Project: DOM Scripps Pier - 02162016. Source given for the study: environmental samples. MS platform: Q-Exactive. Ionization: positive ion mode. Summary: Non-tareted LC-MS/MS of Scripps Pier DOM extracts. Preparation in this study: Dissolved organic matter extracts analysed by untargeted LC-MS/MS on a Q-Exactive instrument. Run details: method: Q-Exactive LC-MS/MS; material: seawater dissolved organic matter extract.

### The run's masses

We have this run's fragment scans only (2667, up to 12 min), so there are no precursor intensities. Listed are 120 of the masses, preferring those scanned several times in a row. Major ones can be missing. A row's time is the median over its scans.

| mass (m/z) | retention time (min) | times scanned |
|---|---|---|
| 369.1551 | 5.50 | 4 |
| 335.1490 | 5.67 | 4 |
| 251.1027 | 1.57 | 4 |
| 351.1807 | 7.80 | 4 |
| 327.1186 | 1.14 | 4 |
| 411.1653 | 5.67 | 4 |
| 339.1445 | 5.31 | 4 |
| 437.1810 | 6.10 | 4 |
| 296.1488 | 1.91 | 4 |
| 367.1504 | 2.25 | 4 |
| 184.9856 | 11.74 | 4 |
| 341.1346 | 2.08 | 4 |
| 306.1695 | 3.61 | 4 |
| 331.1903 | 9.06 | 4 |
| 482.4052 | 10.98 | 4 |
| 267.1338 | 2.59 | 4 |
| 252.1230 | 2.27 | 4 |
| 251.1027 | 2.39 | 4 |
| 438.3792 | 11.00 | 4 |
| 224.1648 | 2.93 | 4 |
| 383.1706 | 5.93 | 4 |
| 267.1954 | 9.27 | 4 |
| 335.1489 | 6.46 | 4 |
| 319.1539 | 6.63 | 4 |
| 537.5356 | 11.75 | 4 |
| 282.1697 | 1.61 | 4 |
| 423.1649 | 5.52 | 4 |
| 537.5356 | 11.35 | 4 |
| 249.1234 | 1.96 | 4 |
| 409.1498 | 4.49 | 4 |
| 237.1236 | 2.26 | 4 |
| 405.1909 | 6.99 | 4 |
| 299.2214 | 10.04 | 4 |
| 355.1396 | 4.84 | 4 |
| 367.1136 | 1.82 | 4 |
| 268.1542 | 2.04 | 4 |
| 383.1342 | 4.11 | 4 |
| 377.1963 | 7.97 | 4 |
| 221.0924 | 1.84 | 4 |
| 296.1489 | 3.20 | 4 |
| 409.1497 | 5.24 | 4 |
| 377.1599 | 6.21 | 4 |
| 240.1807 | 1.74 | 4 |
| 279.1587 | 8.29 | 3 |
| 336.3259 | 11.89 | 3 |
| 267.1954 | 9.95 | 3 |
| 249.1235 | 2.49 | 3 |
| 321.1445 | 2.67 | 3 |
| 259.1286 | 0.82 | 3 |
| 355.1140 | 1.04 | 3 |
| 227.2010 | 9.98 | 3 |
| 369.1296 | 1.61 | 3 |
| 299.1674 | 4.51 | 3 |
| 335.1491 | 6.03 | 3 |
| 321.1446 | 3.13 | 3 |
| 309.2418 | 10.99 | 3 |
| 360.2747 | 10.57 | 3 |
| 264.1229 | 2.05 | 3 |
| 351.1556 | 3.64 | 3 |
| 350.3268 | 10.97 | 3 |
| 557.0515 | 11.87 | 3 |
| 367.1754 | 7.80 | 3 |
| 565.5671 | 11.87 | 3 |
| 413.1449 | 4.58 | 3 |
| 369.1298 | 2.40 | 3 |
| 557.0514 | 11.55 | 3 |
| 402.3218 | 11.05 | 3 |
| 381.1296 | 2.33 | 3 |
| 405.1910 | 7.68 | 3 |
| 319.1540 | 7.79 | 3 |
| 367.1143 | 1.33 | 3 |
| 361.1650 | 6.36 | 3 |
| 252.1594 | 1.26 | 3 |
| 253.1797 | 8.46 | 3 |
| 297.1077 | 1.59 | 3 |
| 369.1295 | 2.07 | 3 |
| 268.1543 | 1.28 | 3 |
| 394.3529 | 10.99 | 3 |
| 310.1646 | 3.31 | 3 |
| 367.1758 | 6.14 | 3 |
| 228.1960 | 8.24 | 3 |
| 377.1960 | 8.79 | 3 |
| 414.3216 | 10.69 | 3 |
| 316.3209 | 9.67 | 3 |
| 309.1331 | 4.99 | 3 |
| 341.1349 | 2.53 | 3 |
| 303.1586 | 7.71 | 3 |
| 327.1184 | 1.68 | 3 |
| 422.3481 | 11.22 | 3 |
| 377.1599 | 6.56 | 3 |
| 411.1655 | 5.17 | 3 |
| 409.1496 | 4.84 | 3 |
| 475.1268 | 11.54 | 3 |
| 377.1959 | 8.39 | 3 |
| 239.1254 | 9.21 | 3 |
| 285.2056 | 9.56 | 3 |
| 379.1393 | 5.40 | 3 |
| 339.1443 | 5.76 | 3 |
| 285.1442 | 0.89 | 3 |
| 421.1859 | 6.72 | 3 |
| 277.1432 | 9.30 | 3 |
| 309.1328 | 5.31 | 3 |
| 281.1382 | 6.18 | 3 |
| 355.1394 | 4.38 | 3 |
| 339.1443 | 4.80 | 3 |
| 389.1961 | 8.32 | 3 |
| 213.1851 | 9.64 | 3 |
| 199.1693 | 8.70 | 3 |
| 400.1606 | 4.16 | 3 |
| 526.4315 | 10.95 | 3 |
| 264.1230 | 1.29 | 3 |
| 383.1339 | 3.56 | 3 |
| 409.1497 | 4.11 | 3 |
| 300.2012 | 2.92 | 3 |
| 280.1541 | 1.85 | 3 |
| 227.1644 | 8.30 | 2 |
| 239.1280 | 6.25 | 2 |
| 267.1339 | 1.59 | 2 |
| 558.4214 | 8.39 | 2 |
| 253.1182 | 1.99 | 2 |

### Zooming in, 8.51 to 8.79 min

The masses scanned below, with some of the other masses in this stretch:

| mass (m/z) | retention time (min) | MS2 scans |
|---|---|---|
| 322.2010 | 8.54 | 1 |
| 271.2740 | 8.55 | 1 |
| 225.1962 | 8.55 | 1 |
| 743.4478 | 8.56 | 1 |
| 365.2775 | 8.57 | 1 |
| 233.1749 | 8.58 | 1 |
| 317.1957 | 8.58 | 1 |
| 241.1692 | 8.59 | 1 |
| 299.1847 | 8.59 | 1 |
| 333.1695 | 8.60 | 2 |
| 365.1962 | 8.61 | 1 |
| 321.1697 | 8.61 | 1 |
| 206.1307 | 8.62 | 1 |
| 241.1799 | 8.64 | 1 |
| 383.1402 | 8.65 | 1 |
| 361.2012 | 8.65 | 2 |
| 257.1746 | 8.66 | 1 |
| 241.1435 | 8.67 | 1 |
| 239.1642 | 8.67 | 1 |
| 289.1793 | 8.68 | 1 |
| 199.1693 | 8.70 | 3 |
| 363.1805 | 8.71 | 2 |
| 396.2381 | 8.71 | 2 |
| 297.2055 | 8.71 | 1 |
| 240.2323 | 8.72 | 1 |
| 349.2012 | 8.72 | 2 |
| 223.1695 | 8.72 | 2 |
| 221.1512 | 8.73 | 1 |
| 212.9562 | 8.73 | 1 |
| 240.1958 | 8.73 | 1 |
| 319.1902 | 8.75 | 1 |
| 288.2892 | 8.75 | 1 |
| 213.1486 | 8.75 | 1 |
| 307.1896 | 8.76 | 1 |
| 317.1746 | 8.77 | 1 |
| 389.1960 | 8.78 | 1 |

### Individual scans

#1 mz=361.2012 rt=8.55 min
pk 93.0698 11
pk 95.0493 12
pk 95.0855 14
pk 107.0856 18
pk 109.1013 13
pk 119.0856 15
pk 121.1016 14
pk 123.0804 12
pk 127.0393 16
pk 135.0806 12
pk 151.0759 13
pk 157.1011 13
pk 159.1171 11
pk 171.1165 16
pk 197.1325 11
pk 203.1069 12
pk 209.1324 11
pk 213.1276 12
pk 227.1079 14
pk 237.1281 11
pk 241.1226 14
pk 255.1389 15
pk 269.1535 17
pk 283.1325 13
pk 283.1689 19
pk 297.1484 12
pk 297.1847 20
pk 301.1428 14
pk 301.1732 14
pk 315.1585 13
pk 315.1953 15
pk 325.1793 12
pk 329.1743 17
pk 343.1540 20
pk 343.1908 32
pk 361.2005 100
Composition C21H29O5+; not identified further. (p = 1.00).
Assigned peaks: 93.0698 C7H9+; 95.0493 C6H7O+; 95.0855 C7H11+; 107.0856 C8H11+; 109.1013 C8H13+; 119.0856 C9H11+; 121.1016 C9H13+; 123.0804 C8H11O+; 127.0393 C6H7O3+; 135.0806 C9H11O+; 151.0759 C9H11O2+; 157.1011 C12H13+; 159.1171 C12H15+; 171.1165 C13H15+ loss of C8H14O5; 197.1325 C15H17+ loss of C6H12O5; 203.1069 C13H15O2+ loss of C8H14O3; 209.1324 C16H17+ loss of C5H12O5; 213.1276 C15H17O+ loss of C6H12O4; 227.1079 C15H15O2+ loss of C6H14O3; 241.1226 C16H17O2+ loss of C5H12O3; 255.1389 C17H19O2+ loss of C4H10O3; 269.1535 C18H21O2+ loss of C3H8O3; 283.1325 C18H19O3+; 283.1689 C19H23O2+ loss of C2H6O3; 297.1484 C19H21O3+; 297.1847 C20H25O2+ loss of CH2O2 + H2O; 301.1428 C18H21O4+ loss of C3H8O; 315.1585 C19H23O4+ loss of C2H6O; 315.1953 C20H27O3+ loss of CH2O2; 325.1793 C21H25O3+ loss of 2 H2O; 329.1743 C20H25O4+ loss of CH4O; 343.1908 C21H27O4+ loss of H2O; 361.2005 C21H29O5+ (precursor)

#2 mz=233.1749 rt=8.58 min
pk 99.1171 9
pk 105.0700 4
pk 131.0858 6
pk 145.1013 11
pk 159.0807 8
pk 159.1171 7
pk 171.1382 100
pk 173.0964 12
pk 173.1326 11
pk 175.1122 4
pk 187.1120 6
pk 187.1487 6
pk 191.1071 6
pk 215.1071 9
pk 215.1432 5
Ion C12H25O4+, likely [M+H]+ of C12H24O4; structure open. (p = 0.97).
Assigned peaks: 99.1171 C7H15+ loss of C5H10O4; 105.0700 C8H9+; 131.0858 C10H11+; 145.1013 C11H13+; 171.1382 C10H19O2+ loss of C2H6O2

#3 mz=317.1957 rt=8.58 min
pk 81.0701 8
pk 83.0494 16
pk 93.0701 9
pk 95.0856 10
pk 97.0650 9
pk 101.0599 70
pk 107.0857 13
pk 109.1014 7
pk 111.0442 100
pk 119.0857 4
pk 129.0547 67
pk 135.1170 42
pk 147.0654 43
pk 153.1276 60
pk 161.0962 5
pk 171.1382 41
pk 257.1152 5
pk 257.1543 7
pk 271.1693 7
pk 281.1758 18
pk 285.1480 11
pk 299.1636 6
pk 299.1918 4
Ion C16H29O6+, likely [M+H]+ of C16H28O6; structure open. (p = 0.97).
Assigned peaks: 81.0701 C6H9+; 83.0494 C5H7O+; 93.0701 C7H9+; 95.0856 C7H11+; 97.0650 C6H9O+; 101.0599 C5H9O2+; 107.0857 C8H11+; 109.1014 C8H13+; 111.0442 C6H7O2+; 119.0857 C9H11+; 129.0547 C6H9O3+ loss of C10H20O3; 135.1170 C10H15+ loss of C6H14O6; 147.0654 C6H11O4+ loss of C10H18O2; 153.1276 C10H17O+ loss of C6H12O5; 161.0962 C11H13O+; 171.1382 C10H19O2+ loss of C6H10O4; 281.1758 C16H25O4+ loss of 2 H2O

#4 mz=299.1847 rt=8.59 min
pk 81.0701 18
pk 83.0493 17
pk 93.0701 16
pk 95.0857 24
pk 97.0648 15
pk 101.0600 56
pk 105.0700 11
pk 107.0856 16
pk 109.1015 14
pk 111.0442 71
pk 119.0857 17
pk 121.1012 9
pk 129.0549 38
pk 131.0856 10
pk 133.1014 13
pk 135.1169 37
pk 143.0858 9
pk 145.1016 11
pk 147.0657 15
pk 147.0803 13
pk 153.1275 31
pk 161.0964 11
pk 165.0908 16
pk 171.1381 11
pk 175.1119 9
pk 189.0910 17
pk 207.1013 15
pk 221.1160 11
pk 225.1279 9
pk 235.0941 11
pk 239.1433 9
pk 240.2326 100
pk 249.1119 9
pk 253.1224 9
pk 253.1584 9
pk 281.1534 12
Appears at about the same time as scan 3, and together they fit one molecule, C16H28O6, as [M+H]+ there and [M+H-H2O]+ here. So this ion is probably C16H27O5+.
Assigned peaks: 81.0701 C6H9+; 83.0493 C5H7O+; 93.0701 C7H9+; 95.0857 C7H11+; 97.0648 C6H9O+; 101.0600 C5H9O2+ loss of C11H18O3; 105.0700 C8H9+ loss of C8H18O5; 107.0856 C8H11+ loss of C8H16O5; 109.1015 C8H13+ loss of C8H14O5; 111.0442 C6H7O2+ loss of C10H20O3; 119.0857 C9H11+ loss of C7H16O5; 121.1012 C9H13+ loss of C7H14O5; 129.0549 C6H9O3+ loss of C10H18O2; 131.0856 C10H11+; 133.1014 C10H13+ loss of C6H14O5; 135.1169 C10H15+ loss of C6H12O5; 143.0858 C11H11+; 145.1016 C11H13+; 147.0657 C6H11O4+ loss of C10H16O; 147.0803 C10H11O+; 153.1275 C10H17O+ loss of C6H10O4; 161.0964 C11H13O+; 165.0908 C10H13O2+ loss of C6H14O3; 171.1381 C10H19O2+ loss of C6H8O3

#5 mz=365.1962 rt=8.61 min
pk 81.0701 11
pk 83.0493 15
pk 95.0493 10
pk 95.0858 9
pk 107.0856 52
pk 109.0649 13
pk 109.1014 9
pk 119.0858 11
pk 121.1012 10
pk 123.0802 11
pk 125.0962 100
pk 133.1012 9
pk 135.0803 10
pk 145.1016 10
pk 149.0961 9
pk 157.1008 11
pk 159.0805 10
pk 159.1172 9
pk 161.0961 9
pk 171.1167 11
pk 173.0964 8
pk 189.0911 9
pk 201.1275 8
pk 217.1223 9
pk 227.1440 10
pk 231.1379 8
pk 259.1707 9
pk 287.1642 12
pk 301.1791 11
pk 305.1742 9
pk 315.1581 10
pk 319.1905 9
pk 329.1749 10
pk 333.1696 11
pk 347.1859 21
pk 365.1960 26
Ion C20H29O6+, likely [M+H]+ of C20H28O6; structure open. (p = 0.92).
Assigned peaks: 81.0701 C6H9+; 83.0493 C5H7O+; 95.0493 C6H7O+; 95.0858 C7H11+; 107.0856 C8H11+; 109.0649 C7H9O+; 109.1014 C8H13+; 119.0858 C9H11+; 121.1012 C9H13+; 123.0802 C8H11O+; 125.0962 C8H13O+; 133.1012 C10H13+; 135.0803 C9H11O+; 145.1016 C11H13+; 149.0961 C10H13O+; 157.1008 C12H13+; 159.0805 C11H11O+; 159.1172 C12H15+; 161.0961 C11H13O+; 171.1167 C13H15+ loss of C7H14O6; 173.0964 C12H13O+ loss of C8H16O5; 189.0911 C12H13O2+ loss of C8H16O4; 201.1275 C14H17O+ loss of C6H12O5; 217.1223 C14H17O2+ loss of C6H12O4; 227.1440 C16H19O+ loss of C4H10O5; 231.1379 C15H19O2+ loss of C5H10O4; 287.1642 C18H23O3+ loss of C2H6O3; 301.1791 C19H25O3+ loss of CH2O2 + H2O; 305.1742 C18H25O4+ loss of C2H4O2; 319.1905 C19H27O4+ loss of CH2O2; 329.1749 C20H25O4+ loss of 2 H2O; 333.1696 C19H25O5+ loss of CH4O; 347.1859 C20H27O5+ loss of H2O; 365.1960 C20H29O6+ (precursor)

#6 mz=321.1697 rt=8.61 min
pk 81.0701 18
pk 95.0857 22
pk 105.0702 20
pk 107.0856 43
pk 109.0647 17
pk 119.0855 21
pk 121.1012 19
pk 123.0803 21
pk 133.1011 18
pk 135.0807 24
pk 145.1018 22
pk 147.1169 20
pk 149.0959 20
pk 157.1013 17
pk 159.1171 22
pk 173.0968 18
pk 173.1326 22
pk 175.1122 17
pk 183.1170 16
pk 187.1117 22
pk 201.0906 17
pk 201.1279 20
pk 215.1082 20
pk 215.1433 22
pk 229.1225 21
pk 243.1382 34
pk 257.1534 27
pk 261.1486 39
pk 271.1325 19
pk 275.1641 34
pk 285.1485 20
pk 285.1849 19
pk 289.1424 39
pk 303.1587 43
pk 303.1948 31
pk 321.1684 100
Ion C18H25O5+, likely [M+H]+ of C18H24O5; structure open. (p = 0.87).
Assigned peaks: 81.0701 C6H9+; 95.0857 C7H11+; 105.0702 C8H9+; 107.0856 C8H11+; 109.0647 C7H9O+; 119.0855 C9H11+; 121.1012 C9H13+; 123.0803 C8H11O+ loss of C10H14O4; 133.1011 C10H13+ loss of C8H12O5; 135.0807 C9H11O+ loss of C9H14O4; 145.1018 C11H13+ loss of C7H12O5; 147.1169 C11H15+ loss of C7H10O5; 149.0959 C10H13O+ loss of C8H12O4; 157.1013 C12H13+ loss of C6H12O5; 159.1171 C12H15+ loss of C6H10O5; 173.0968 C12H13O+ loss of C6H12O4; 173.1326 C13H17+ loss of C5H8O5; 175.1122 C12H15O+ loss of C6H10O4; 183.1170 C14H15+ loss of C4H10O5; 187.1117 C13H15O+ loss of C5H10O4; 201.0906 C13H13O2+ loss of C5H12O3; 201.1279 C14H17O+ loss of C4H8O4; 215.1433 C15H19O+ loss of C3H6O4; 229.1225 C15H17O2+ loss of C3H8O3; 243.1382 C16H19O2+ loss of C2H6O3; 257.1534 C17H21O2+ loss of CH2O2 + H2O; 261.1486 C16H21O3+ loss of C2H4O2; 271.1325 C17H19O3+; 275.1641 C17H23O3+ loss of CH2O2; 285.1485 C18H21O3+ loss of 2 H2O; 303.1587 C18H23O4+ loss of H2O; 321.1684 C18H25O5+ (precursor)

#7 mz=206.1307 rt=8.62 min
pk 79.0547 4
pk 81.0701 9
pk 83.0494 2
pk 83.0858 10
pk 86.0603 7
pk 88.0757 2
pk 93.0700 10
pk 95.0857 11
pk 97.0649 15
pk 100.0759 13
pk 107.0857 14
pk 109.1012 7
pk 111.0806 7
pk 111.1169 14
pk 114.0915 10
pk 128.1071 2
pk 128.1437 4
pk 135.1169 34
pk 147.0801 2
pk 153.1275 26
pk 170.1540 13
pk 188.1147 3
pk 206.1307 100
Ion formula probably C10H21ClNO+. (p = 0.80).
Assigned peaks: 79.0547 C6H7+; 81.0701 C6H9+; 83.0494 C5H7O+; 83.0858 C6H11+ loss of C4H10ClNO; 86.0603 C4H8NO+ loss of C6H13Cl; 88.0757 C4H10NO+ loss of C6H11Cl; 93.0700 C7H9+; 95.0857 C7H11+; 97.0649 C6H9O+; 100.0759 C5H10NO+ loss of C5H11Cl; 107.0857 C8H11+; 109.1012 C8H13+; 111.0806 C7H11O+; 111.1169 C8H15+ loss of C2H6ClNO; 114.0915 C6H12NO+ loss of C4H9Cl; 128.1071 C7H14NO+ loss of C3H7Cl; 128.1437 C8H18N+ loss of C2H3ClO; 170.1540 C10H20NO+ loss of HCl; 206.1307 C10H21ClNO+ (precursor)

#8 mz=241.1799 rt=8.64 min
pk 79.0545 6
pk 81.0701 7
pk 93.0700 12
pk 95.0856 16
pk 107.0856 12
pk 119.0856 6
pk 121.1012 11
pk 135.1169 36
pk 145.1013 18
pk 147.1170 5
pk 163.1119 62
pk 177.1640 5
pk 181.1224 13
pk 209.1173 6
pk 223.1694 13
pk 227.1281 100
Ion C14H25O3+, likely [M+H]+ of C14H24O3; structure open. (p = 0.71).
Assigned peaks: 79.0545 C6H7+ loss of C8H18O3; 81.0701 C6H9+ loss of C8H16O3; 93.0700 C7H9+ loss of C7H16O3; 95.0856 C7H11+ loss of C7H14O3; 107.0856 C8H11+ loss of C6H14O3; 119.0856 C9H11+; 121.1012 C9H13+ loss of C5H12O3; 135.1169 C10H15+ loss of C4H10O3; 145.1013 C11H13+; 147.1170 C11H15+; 163.1119 C11H15O+; 177.1640 C13H21+ loss of CH2O2 + H2O; 181.1224 C11H17O2+ loss of C3H8O; 223.1694 C14H23O2+ loss of H2O

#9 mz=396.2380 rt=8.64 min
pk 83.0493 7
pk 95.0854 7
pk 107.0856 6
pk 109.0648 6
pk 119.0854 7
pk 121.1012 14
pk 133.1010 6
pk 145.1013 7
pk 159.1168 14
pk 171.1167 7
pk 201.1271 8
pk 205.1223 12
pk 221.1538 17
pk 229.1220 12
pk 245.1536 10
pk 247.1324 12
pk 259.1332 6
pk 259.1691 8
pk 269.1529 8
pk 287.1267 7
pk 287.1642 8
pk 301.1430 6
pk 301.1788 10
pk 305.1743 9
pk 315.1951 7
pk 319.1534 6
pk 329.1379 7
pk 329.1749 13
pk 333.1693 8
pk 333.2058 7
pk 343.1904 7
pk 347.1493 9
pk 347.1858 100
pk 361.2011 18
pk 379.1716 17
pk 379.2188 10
Ion C21H34NO6+, likely [M+NH4]+ of C21H30O6; structure open. (p = 0.95).
Assigned peaks: 83.0493 C5H7O+; 95.0854 C7H11+; 107.0856 C8H11+; 109.0648 C7H9O+; 119.0854 C9H11+; 121.1012 C9H13+; 133.1010 C10H13+; 145.1013 C11H13+; 159.1168 C12H15+; 171.1167 C13H15+; 201.1271 C14H17O+ loss of C7H17NO5; 205.1223 C13H17O2+ loss of C8H17NO4; 221.1538 C14H21O2+ loss of C7H13NO4; 245.1536 C16H21O2+ loss of C5H13NO4; 247.1324 C15H19O3+ loss of C6H15NO3; 259.1691 C17H23O2+ loss of C4H11NO4; 269.1529 C18H21O2+; 287.1642 C18H23O3+; 301.1430 C18H21O4+; 305.1743 C18H25O4+ loss of C3H9NO2; 315.1951 C20H27O3+; 319.1534 C18H23O5+; 329.1749 C20H25O4+; 333.1693 C19H25O5+; 333.2058 C20H29O4+ loss of CH5NO2; 343.1904 C21H27O4+ loss of 2 H2O + NH3; 347.1858 C20H27O5+; 361.2011 C21H29O5+ loss of H2O + NH3

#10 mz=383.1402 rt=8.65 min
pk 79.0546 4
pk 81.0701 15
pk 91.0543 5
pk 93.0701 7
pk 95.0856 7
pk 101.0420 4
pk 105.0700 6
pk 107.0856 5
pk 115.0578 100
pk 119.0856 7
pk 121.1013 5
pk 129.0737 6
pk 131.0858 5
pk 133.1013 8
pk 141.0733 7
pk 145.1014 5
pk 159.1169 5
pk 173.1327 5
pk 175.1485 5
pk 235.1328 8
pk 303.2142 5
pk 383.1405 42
Ranked ion formulas (unconfirmed): C19H24N2NaO3S+, score 0.09. Small ions: 173.1327 C13H17+, 159.1169 C12H15+, 145.1014 C11H13+, 133.1013 C10H13+, 131.0858 C10H11+, 119.0856 C9H11+, 107.0856 C8H11+, 105.0700 C8H9+, 95.0856 C7H11+, 93.0701 C7H9+, 81.0701 C6H9+.

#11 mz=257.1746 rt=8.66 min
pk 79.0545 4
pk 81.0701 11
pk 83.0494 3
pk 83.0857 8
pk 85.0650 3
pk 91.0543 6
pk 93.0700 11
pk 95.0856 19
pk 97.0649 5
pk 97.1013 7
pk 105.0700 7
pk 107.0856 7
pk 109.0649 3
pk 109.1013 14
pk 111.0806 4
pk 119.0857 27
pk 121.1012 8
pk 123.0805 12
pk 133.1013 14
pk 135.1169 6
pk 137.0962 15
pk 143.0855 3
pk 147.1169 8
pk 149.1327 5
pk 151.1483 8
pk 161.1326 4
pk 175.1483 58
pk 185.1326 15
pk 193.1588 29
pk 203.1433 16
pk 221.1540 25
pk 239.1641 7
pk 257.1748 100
Tentatively the lipid FA 14:2;O2 (C14H24O4, [M+H]+). (p = 0.66).
Assigned peaks: 79.0545 C6H7+ loss of C8H18O4; 81.0701 C6H9+ loss of C8H16O4; 83.0494 C5H7O+ loss of C9H18O3; 83.0857 C6H11+ loss of C8H14O4; 85.0650 C5H9O+ loss of C9H16O3; 91.0543 C7H7+; 93.0700 C7H9+ loss of C7H16O4; 95.0856 C7H11+ loss of C7H14O4; 97.0649 C6H9O+ loss of C8H16O3; 97.1013 C7H13+ loss of C7H12O4; 105.0700 C8H9+; 107.0856 C8H11+ loss of C6H14O4; 109.0649 C7H9O+ loss of C7H16O3; 109.1013 C8H13+ loss of C6H12O4; 111.0806 C7H11O+ loss of C7H14O3; 119.0857 C9H11+; 121.1012 C9H13+ loss of C5H12O4; 123.0805 C8H11O+ loss of C6H14O3; 133.1013 C10H13+; 135.1169 C10H15+ loss of C4H10O4; 137.0962 C9H13O+ loss of C5H12O3; 143.0855 C11H11+; 147.1169 C11H15+; 149.1327 C11H17+ loss of C3H8O4; 151.1483 C11H19+ loss of C3H6O4; 161.1326 C12H17+; 175.1483 C13H19+; 185.1326 C14H17+; 193.1588 C13H21O+ loss of CH2O2 + H2O; 203.1433 C14H19O+ loss of 3 H2O; 221.1540 C14H21O2+ loss of 2 H2O; 239.1641 C14H23O3+ loss of H2O; 257.1748 C14H25O4+ (precursor)

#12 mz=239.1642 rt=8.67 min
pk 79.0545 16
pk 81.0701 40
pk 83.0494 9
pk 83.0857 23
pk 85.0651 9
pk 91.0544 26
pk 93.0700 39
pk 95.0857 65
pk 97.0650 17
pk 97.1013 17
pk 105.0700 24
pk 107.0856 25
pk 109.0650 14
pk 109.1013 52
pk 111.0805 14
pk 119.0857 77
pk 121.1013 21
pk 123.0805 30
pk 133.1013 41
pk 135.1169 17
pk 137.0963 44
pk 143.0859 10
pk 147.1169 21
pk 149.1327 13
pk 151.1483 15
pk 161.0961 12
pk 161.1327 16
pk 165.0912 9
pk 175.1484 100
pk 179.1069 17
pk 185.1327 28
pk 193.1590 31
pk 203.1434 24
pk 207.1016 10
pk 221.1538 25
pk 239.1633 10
Comes out with scan 11, and together they fit one molecule, C14H24O4, as [M+H]+ there and [M+H-H2O]+ here. The ion is then C14H23O3+.
Assigned peaks: 79.0545 C6H7+ loss of C8H16O3; 81.0701 C6H9+ loss of C8H14O3; 83.0494 C5H7O+ loss of C9H16O2; 83.0857 C6H11+ loss of C8H12O3; 85.0651 C5H9O+ loss of C9H14O2; 91.0544 C7H7+ loss of C7H16O3; 93.0700 C7H9+ loss of C7H14O3; 95.0857 C7H11+ loss of C7H12O3; 97.0650 C6H9O+ loss of C8H14O2; 97.1013 C7H13+ loss of C7H10O3; 105.0700 C8H9+ loss of C6H14O3; 107.0856 C8H11+ loss of C6H12O3; 109.0650 C7H9O+ loss of C7H14O2; 109.1013 C8H13+ loss of C6H10O3; 111.0805 C7H11O+ loss of C7H12O2; 119.0857 C9H11+ loss of C5H12O3; 121.1013 C9H13+ loss of C5H10O3; 123.0805 C8H11O+ loss of C6H12O2; 133.1013 C10H13+ loss of C4H10O3; 135.1169 C10H15+ loss of C4H8O3; 137.0963 C9H13O+ loss of C5H10O2; 143.0859 C11H11+; 147.1169 C11H15+ loss of C3H8O3; 149.1327 C11H17+ loss of C3H6O3; 161.1327 C12H17+ loss of C2H6O3; 175.1484 C13H19+ loss of CH2O2 + H2O; 185.1327 C14H17+ loss of 3 H2O; 193.1590 C13H21O+ loss of CH2O2; 203.1434 C14H19O+ loss of 2 H2O; 221.1538 C14H21O2+ loss of H2O; 239.1633 C14H23O3+ (precursor)

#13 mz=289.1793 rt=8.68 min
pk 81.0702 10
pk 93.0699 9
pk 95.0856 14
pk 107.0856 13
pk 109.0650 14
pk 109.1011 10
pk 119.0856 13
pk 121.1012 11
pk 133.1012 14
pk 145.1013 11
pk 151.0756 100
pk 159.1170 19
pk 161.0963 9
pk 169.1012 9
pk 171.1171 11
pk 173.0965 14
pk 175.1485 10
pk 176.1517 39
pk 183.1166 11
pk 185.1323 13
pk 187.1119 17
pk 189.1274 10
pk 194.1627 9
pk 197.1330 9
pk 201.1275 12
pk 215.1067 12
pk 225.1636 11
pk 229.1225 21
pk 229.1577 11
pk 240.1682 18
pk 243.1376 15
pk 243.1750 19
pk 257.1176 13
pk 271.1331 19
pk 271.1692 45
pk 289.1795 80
Composition C18H25O3+; not identified further. (p = 1.00).
Assigned peaks: 81.0702 C6H9+; 93.0699 C7H9+ loss of C11H16O3; 95.0856 C7H11+ loss of C11H14O3; 107.0856 C8H11+ loss of C10H14O3; 109.0650 C7H9O+ loss of C11H16O2; 109.1011 C8H13+ loss of C10H12O3; 119.0856 C9H11+ loss of C9H14O3; 121.1012 C9H13+ loss of C9H12O3; 133.1012 C10H13+ loss of C8H12O3; 145.1013 C11H13+ loss of C7H12O3; 151.0756 C9H11O2+ loss of C9H14O; 159.1170 C12H15+ loss of C6H10O3; 161.0963 C11H13O+ loss of C7H12O2; 169.1012 C13H13+ loss of C5H12O3; 171.1171 C13H15+ loss of C5H10O3; 173.0965 C12H13O+ loss of C6H12O2; 175.1485 C13H19+ loss of C5H6O3; 183.1166 C14H15+ loss of C4H10O3; 185.1323 C14H17+ loss of C4H8O3; 187.1119 C13H15O+ loss of C5H10O2; 189.1274 C13H17O+ loss of C5H8O2; 197.1330 C15H17+ loss of C3H8O3; 201.1275 C14H17O+ loss of C4H8O2; 215.1067 C14H15O2+ loss of C4H10O; 225.1636 C17H21+ loss of CH2O2 + H2O; 229.1225 C15H17O2+ loss of C3H8O; 243.1376 C16H19O2+ loss of C2H6O; 243.1750 C17H23O+ loss of CH2O2; 271.1692 C18H23O2+ loss of H2O; 289.1795 C18H25O3+ (precursor)

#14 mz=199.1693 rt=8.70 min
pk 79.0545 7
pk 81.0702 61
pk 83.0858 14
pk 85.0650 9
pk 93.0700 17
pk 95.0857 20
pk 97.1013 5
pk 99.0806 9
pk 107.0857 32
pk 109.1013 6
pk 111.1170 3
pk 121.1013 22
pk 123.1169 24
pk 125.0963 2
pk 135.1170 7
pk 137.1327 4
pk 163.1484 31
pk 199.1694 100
Composition C12H23O2+; not identified further. (p = 1.00).
Assigned peaks: 79.0545 C6H7+; 81.0702 C6H9+ loss of C6H14O2; 83.0858 C6H11+ loss of C6H12O2; 85.0650 C5H9O+ loss of C7H14O; 93.0700 C7H9+; 95.0857 C7H11+ loss of C5H12O2; 97.1013 C7H13+ loss of C5H10O2; 99.0806 C6H11O+ loss of C6H12O; 107.0857 C8H11+; 109.1013 C8H13+ loss of C4H10O2; 111.1170 C8H15+ loss of C4H8O2; 121.1013 C9H13+; 123.1169 C9H15+ loss of C3H8O2; 125.0963 C8H13O+ loss of C4H10O; 135.1170 C10H15+; 137.1327 C10H17+ loss of C2H6O2; 163.1484 C12H19+ loss of 2 H2O; 199.1694 C12H23O2+ (precursor)

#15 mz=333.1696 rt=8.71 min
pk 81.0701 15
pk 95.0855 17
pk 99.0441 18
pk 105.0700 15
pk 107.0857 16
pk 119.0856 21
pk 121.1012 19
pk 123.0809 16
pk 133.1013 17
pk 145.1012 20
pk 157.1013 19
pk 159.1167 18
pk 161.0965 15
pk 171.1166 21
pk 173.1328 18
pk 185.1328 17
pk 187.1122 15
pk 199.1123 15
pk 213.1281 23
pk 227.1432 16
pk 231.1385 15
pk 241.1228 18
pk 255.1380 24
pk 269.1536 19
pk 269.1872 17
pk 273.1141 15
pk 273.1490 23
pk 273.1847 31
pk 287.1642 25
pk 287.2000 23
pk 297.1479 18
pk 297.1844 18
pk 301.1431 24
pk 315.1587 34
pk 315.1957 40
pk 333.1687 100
Composition C19H25O5+; not identified further. This scan alone may not settle the call. (p = 0.98).
Assigned peaks: 81.0701 C6H9+; 95.0855 C7H11+; 99.0441 C5H7O2+; 105.0700 C8H9+; 107.0857 C8H11+; 119.0856 C9H11+; 121.1012 C9H13+; 123.0809 C8H11O+; 133.1013 C10H13+; 145.1012 C11H13+ loss of C8H12O5; 157.1013 C12H13+ loss of C7H12O5; 159.1167 C12H15+ loss of C7H10O5; 161.0965 C11H13O+ loss of C8H12O4; 171.1166 C13H15+ loss of C6H10O5; 173.1328 C13H17+ loss of C6H8O5; 185.1328 C14H17+ loss of C5H8O5; 187.1122 C13H15O+ loss of C6H10O4; 199.1123 C14H15O+ loss of C5H10O4; 213.1281 C15H17O+ loss of C4H8O4; 227.1432 C16H19O+ loss of C3H6O4; 231.1385 C15H19O2+ loss of C4H6O3; 241.1228 C16H17O2+ loss of C3H8O3; 255.1380 C17H19O2+ loss of C2H6O3; 269.1536 C18H21O2+ loss of CH2O2 + H2O; 273.1490 C17H21O3+ loss of C2H4O2; 287.1642 C18H23O3+ loss of CH2O2; 297.1479 C19H21O3+ loss of 2 H2O; 301.1431 C18H21O4+ loss of CH4O; 315.1587 C19H23O4+ loss of H2O; 333.1687 C19H25O5+ (precursor)

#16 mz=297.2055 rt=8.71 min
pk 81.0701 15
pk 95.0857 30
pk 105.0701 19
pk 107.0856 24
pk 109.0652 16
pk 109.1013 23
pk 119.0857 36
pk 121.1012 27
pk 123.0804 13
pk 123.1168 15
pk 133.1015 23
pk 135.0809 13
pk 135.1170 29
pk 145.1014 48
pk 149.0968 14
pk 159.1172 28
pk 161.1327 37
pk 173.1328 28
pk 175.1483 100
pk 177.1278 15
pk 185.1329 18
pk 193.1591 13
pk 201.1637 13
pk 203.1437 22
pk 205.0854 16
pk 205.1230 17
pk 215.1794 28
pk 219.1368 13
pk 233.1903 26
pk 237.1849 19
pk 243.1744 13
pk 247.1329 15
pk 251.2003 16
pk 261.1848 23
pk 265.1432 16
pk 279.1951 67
Composition C17H29O4+; not identified further. (p = 0.97).
Assigned peaks: 81.0701 C6H9+; 95.0857 C7H11+; 105.0701 C8H9+ loss of C9H20O4; 107.0856 C8H11+ loss of C9H18O4; 109.0652 C7H9O+ loss of C10H20O3; 109.1013 C8H13+ loss of C9H16O4; 119.0857 C9H11+ loss of C8H18O4; 121.1012 C9H13+ loss of C8H16O4; 123.0804 C8H11O+ loss of C9H18O3; 123.1168 C9H15+ loss of C8H14O4; 133.1015 C10H13+ loss of C7H16O4; 135.0809 C9H11O+ loss of C8H18O3; 135.1170 C10H15+ loss of C7H14O4; 145.1014 C11H13+; 149.0968 C10H13O+ loss of C7H16O3; 159.1172 C12H15+; 161.1327 C12H17+ loss of C5H12O4; 175.1483 C13H19+ loss of C4H10O4; 177.1278 C12H17O+ loss of C5H12O3; 185.1329 C14H17+; 193.1591 C13H21O+ loss of C4H8O3; 201.1637 C15H21+; 203.1437 C14H19O+; 215.1794 C16H23+; 233.1903 C16H25O+ loss of CH2O2 + H2O; 237.1849 C15H25O2+ loss of C2H4O2; 243.1744 C17H23O+ loss of 3 H2O; 251.2003 C16H27O2+ loss of CH2O2; 261.1848 C17H25O2+ loss of 2 H2O; 279.1951 C17H27O3+ loss of H2O

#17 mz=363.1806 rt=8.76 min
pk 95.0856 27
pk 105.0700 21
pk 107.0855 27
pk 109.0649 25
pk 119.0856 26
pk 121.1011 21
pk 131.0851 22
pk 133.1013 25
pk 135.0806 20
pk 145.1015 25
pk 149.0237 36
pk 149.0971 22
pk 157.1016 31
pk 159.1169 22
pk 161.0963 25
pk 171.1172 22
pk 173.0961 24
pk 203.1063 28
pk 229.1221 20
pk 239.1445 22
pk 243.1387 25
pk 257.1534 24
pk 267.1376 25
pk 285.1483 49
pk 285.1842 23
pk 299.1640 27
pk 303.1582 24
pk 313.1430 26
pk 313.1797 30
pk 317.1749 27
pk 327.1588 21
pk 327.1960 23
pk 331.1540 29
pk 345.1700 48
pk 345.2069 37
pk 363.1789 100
Ion C20H27O6+, likely [M+H]+ of C20H26O6; structure open. (p = 0.71).
Assigned peaks: 95.0856 C7H11+; 105.0700 C8H9+; 107.0855 C8H11+; 109.0649 C7H9O+; 119.0856 C9H11+; 121.1011 C9H13+; 131.0851 C10H11+; 133.1013 C10H13+; 135.0806 C9H11O+; 145.1015 C11H13+; 149.0237 C8H5O3+; 149.0971 C10H13O+; 157.1016 C12H13+; 159.1169 C12H15+; 161.0963 C11H13O+; 171.1172 C13H15+ loss of C7H12O6; 173.0961 C12H13O+ loss of C8H14O5; 203.1063 C13H15O2+ loss of C7H12O4; 229.1221 C15H17O2+ loss of C5H10O4; 243.1387 C16H19O2+ loss of C4H8O4; 257.1534 C17H21O2+ loss of C3H6O4; 267.1376 C18H19O2+; 285.1483 C18H21O3+ loss of C2H6O3; 285.1842 C19H25O2+ loss of CH2O4; 299.1640 C19H23O3+ loss of CH2O2 + H2O; 313.1430 C19H21O4+; 317.1749 C19H25O4+ loss of CH2O2; 327.1588 C20H23O4+ loss of 2 H2O; 331.1540 C19H23O5+ loss of CH4O; 345.1700 C20H25O5+ loss of H2O; 363.1789 C20H27O6+ (precursor)

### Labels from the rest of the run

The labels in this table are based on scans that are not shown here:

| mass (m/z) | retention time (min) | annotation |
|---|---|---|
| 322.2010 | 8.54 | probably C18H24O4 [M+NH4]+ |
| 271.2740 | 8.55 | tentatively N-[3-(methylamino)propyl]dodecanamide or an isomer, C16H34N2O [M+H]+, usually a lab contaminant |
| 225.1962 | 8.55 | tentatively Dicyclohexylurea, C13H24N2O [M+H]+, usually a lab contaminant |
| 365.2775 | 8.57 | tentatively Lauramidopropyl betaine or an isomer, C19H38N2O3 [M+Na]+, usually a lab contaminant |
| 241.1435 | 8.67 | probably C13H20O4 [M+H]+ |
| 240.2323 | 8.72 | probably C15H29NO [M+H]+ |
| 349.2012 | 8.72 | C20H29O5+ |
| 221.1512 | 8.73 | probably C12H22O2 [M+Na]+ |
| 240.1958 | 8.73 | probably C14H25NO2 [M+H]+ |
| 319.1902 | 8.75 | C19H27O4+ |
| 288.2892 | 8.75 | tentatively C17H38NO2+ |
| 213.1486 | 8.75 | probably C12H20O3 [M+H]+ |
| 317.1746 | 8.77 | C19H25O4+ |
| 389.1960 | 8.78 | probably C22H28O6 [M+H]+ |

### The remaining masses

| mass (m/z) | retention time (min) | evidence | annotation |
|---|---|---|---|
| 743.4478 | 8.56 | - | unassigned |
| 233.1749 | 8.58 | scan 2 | probably C12H24O4 [M+H]+ |
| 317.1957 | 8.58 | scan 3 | probably C16H28O6 [M+H]+ |
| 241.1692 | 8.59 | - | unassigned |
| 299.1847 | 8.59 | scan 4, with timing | probably [M+H-H2O]+ of the molecule that gives 317.1957 (C16H28O6) |
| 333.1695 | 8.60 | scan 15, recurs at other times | probably C19H25O5+ (perhaps background, or a peak's tail) |
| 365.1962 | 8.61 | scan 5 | probably C20H28O6 [M+H]+ |
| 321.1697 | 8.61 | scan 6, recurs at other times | probably C18H24O5 [M+H]+ (perhaps background, or a peak's tail) |
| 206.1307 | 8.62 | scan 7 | tentatively C10H21ClNO+ |
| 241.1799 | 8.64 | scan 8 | probably C14H24O3 [M+H]+ |
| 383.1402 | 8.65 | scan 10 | unassigned |
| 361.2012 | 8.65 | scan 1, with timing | probably [M+H-H2O]+ of the molecule that gives 396.2381 (C21H30O6) |
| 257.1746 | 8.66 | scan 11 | tentatively FA 14:2;O2, C14H24O4 [M+H]+ |
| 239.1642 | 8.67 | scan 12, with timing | probably [M+H-H2O]+ of the molecule that gives 257.1746 (tentatively FA 14:2;O2) |
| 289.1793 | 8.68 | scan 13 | C18H25O3+ |
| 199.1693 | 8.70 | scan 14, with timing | probably [M+H]+ of the molecule that gives 221.1512 (C12H22O2) |
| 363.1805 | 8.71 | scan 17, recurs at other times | probably C20H26O6 [M+H]+ (perhaps background, or a peak's tail) |
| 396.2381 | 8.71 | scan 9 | probably C21H30O6 [M+NH4]+ |
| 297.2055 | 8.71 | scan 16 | C17H29O4+ |
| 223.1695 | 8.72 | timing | probably [M+H-H2O]+ of the molecule that gives 241.1799 (C14H24O3) |
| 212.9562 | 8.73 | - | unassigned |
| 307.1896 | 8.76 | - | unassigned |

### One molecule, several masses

- At 8.58 min, 2 masses probably come from one molecule, C16H28O6: 317.1957 [M+H]+ and 299.1847 [M+H-H2O]+.
- At 8.64 min, 2 masses probably come from one molecule, C14H24O3: 241.1799 [M+H]+ and 223.1695 [M+H-H2O]+.
- At 8.66 min, 2 masses probably come from one molecule, tentatively FA 14:2;O2 (C14H24O4): 257.1746 [M+H]+ and 239.1642 [M+H-H2O]+.
- At 8.71 min, 2 masses probably come from one molecule, C21H30O6: 396.2381 [M+NH4]+ and 361.2012 [M+H-H2O]+.
- At 8.73 min, 2 masses probably come from one molecule, C12H22O2: 221.1512 [M+Na]+ and 199.1693 [M+H]+.